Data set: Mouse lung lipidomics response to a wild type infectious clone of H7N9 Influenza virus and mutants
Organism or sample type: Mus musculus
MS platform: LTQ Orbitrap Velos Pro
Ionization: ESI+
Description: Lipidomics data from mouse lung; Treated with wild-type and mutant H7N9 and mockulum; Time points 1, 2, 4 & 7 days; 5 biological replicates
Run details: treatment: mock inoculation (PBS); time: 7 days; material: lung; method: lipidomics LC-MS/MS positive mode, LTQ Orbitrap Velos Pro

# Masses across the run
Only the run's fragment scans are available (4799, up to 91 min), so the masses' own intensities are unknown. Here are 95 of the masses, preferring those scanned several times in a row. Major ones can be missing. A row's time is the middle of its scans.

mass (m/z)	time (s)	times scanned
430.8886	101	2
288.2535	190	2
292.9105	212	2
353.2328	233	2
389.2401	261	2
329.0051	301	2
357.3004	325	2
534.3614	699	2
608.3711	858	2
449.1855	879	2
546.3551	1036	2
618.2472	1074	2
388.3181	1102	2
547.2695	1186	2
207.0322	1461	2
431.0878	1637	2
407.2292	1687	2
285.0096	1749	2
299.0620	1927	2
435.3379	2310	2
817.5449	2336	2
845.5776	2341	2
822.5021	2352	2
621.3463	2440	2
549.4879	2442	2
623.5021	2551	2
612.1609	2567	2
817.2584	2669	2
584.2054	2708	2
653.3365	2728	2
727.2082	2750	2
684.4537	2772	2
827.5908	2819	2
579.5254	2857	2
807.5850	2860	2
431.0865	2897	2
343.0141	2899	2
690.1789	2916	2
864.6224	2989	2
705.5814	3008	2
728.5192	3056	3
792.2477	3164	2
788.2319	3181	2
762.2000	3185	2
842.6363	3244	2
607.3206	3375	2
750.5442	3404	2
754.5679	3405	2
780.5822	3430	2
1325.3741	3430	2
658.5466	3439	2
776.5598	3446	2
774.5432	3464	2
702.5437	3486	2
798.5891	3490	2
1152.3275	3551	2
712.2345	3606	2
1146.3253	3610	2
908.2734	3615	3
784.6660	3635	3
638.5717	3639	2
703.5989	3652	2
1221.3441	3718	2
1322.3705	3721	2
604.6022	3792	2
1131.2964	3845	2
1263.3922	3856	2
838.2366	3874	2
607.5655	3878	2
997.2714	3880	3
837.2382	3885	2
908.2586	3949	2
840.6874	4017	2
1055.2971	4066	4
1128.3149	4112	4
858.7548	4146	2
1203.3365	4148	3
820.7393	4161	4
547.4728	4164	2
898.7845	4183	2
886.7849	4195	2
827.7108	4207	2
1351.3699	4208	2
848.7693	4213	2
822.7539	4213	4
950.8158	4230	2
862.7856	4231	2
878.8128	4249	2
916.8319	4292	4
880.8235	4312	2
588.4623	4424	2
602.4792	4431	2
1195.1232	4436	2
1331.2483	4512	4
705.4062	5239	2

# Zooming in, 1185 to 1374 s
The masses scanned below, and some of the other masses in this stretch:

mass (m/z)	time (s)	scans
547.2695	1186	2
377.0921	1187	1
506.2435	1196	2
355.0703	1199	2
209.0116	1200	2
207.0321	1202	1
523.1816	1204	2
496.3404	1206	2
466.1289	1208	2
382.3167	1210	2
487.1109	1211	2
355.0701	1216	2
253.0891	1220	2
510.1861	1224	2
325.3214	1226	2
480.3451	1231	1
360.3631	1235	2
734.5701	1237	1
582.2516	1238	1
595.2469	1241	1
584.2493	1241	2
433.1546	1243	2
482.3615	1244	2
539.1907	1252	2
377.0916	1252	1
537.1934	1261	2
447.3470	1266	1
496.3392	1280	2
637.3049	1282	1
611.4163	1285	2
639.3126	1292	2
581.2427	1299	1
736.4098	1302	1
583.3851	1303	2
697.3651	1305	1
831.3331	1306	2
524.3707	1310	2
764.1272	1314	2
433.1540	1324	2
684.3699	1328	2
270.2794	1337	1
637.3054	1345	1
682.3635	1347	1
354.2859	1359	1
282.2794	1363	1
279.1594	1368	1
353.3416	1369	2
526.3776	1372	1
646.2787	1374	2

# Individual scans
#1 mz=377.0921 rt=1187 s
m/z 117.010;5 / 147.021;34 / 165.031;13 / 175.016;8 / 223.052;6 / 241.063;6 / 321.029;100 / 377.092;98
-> Reads as metal adduct ion.

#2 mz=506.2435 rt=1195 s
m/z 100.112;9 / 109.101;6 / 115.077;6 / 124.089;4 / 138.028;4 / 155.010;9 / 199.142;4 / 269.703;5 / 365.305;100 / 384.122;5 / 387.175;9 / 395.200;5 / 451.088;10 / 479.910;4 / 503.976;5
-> Small ions: 109.101 C8H13+, 100.112 C6H14N+.

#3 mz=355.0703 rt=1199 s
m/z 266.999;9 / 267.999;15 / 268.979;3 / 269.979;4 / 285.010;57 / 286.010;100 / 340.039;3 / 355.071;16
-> Reads as siloxane background ion. This scan alone may not settle the call.

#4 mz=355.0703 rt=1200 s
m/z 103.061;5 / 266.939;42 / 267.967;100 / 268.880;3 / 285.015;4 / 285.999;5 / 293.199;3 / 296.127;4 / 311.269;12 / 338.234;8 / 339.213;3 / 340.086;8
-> Reads as siloxane background ion. This scan alone may not settle the call.

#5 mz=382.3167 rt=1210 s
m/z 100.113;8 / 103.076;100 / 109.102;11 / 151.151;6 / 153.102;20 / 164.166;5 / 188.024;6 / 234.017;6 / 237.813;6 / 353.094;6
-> Small ions: 153.102 C8H13N2O+, 109.102 C8H13+, 103.076 C5H11O2+.

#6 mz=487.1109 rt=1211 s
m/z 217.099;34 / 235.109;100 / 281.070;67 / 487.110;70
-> Formula candidates: C24H20N2NaO8+, score 0.23.

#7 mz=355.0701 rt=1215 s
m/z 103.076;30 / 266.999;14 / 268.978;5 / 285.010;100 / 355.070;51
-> Reads as siloxane background ion.

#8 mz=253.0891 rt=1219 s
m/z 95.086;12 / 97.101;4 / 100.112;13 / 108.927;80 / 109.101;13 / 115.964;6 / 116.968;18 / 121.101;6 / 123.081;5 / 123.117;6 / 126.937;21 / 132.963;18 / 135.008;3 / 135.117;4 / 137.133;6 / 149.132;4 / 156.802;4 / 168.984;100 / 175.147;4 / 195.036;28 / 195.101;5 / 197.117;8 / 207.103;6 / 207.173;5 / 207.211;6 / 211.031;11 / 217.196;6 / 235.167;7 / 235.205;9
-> Small ions: 123.117 C9H15+, 123.081 C8H11O+, 121.101 C9H13+, 109.101 C8H13+, 95.086 C7H11+.

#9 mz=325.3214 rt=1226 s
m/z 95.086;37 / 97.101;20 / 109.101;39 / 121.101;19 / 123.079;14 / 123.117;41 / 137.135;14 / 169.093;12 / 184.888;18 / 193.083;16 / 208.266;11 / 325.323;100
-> Tentative composition C20H41N2O+.
Ranked candidates for C20H40N2O [M+H]+:
[(Z)-nonadec-9-enyl]urea, CCCCCCCCCC=CCCCCCCCCNC(N)=O (0.07)
something else (0.93)
Annotated peaks:
95.086 C7H11+
97.101 C7H13+
109.101 C8H13+
121.101 C9H13+
123.117 C9H15+
325.323 precursor

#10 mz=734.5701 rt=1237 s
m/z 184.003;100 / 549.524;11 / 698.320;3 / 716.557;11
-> Tentative composition C40H81NO8P+.

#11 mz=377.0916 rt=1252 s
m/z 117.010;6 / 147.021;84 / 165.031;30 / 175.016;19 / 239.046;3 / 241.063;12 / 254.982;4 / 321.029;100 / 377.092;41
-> Likely calcium adduct ion: CaC17H21O7+.

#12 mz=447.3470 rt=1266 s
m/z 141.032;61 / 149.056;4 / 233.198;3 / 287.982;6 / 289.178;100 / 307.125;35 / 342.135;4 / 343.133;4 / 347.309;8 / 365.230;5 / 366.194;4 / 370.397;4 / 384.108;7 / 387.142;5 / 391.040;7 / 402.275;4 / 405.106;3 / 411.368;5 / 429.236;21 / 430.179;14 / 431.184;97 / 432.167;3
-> Tentative composition C28H47O4+. Some main peaks are unassigned, so the spectrum may be mixed.

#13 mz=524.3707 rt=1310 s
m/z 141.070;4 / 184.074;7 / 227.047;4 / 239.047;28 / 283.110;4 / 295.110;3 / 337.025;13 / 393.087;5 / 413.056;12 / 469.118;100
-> The ion is C26H55NO7P+. Some main peaks are unassigned, so the spectrum may be mixed.

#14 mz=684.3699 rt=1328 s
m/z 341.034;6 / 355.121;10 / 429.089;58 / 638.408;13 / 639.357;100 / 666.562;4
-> Reads as siloxane background ion. This scan alone may not settle the call.

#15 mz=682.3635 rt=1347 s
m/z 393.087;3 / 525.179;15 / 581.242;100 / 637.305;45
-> Formula candidates: C35H58NO8P2+, score 0.17. Neutral losses: C2H7N to 637.305.

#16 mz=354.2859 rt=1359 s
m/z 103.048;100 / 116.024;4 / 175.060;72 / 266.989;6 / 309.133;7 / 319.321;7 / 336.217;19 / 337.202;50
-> Reads as siloxane background ion. This scan alone may not settle the call.

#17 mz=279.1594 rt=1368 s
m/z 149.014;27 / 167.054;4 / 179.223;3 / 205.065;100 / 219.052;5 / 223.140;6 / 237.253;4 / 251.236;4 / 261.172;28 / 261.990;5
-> The ion is C16H23O4+. This scan alone may not settle the call. Some main peaks are unassigned, so the spectrum may be mixed.

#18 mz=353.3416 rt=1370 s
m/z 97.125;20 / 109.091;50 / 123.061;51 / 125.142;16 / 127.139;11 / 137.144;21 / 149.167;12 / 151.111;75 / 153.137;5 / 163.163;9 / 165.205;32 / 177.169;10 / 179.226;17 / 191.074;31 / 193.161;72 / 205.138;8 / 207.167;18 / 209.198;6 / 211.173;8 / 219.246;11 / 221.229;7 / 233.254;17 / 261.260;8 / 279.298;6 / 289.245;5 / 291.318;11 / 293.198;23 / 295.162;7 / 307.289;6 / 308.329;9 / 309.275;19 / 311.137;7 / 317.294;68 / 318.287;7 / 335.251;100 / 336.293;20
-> The ion is C23H45O2+. This scan alone may not settle the call. Some main peaks are unassigned, so the spectrum may be mixed.

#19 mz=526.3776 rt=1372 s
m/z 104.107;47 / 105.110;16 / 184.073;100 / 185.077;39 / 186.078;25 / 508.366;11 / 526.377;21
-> The ion is C26H55NO7P+. Likely class: Glycerophospholipids. The selected precursor is its M+2 isotope peak.

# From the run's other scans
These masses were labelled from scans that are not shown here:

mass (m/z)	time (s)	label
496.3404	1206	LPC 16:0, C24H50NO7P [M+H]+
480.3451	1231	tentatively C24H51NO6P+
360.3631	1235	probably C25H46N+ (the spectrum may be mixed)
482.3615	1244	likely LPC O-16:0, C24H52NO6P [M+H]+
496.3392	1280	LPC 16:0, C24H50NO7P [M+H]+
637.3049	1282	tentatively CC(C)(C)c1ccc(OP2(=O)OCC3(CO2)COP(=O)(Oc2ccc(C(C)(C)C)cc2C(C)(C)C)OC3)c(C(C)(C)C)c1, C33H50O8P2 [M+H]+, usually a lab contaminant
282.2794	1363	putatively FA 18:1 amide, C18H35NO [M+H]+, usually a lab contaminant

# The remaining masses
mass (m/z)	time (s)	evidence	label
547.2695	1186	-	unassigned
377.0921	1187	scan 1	probably a metal adduct ion
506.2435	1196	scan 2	unassigned
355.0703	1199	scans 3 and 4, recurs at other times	probably a siloxane background ion (perhaps background, or a peak's tail)
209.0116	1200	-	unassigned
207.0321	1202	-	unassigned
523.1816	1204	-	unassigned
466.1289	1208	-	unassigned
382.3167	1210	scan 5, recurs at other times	unassigned (perhaps background, or a peak's tail)
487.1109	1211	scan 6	unassigned
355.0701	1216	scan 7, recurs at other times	probably a siloxane background ion (perhaps background, or a peak's tail)
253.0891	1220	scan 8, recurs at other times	unassigned (perhaps background, or a peak's tail)
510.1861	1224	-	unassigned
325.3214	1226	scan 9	tentatively C20H41N2O+
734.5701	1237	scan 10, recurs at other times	tentatively C40H81NO8P+ (perhaps background, or a peak's tail)
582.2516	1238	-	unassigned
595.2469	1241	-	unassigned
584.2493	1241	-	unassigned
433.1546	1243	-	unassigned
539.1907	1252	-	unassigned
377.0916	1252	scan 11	probably a calcium adduct ion
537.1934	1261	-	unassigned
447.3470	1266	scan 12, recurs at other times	tentatively C28H47O4+ (the spectrum may be mixed) (perhaps background, or a peak's tail)
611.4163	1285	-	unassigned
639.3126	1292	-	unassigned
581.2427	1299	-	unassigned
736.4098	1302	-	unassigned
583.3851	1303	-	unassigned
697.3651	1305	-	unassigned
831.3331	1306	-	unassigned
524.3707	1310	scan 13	probably C26H55NO7P+ (the spectrum may be mixed)
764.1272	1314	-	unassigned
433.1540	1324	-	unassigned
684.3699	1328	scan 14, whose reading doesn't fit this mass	unassigned
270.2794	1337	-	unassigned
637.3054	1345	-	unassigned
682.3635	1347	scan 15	unassigned
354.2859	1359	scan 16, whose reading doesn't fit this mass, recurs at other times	unassigned (perhaps background, or a peak's tail)
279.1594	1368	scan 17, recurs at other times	probably C16H23O4+ (the spectrum may be mixed) (perhaps background, or a peak's tail)
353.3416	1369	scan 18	probably C23H45O2+ (the spectrum may be mixed)
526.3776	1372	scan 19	perhaps an isotope peak of C26H55NO7P+
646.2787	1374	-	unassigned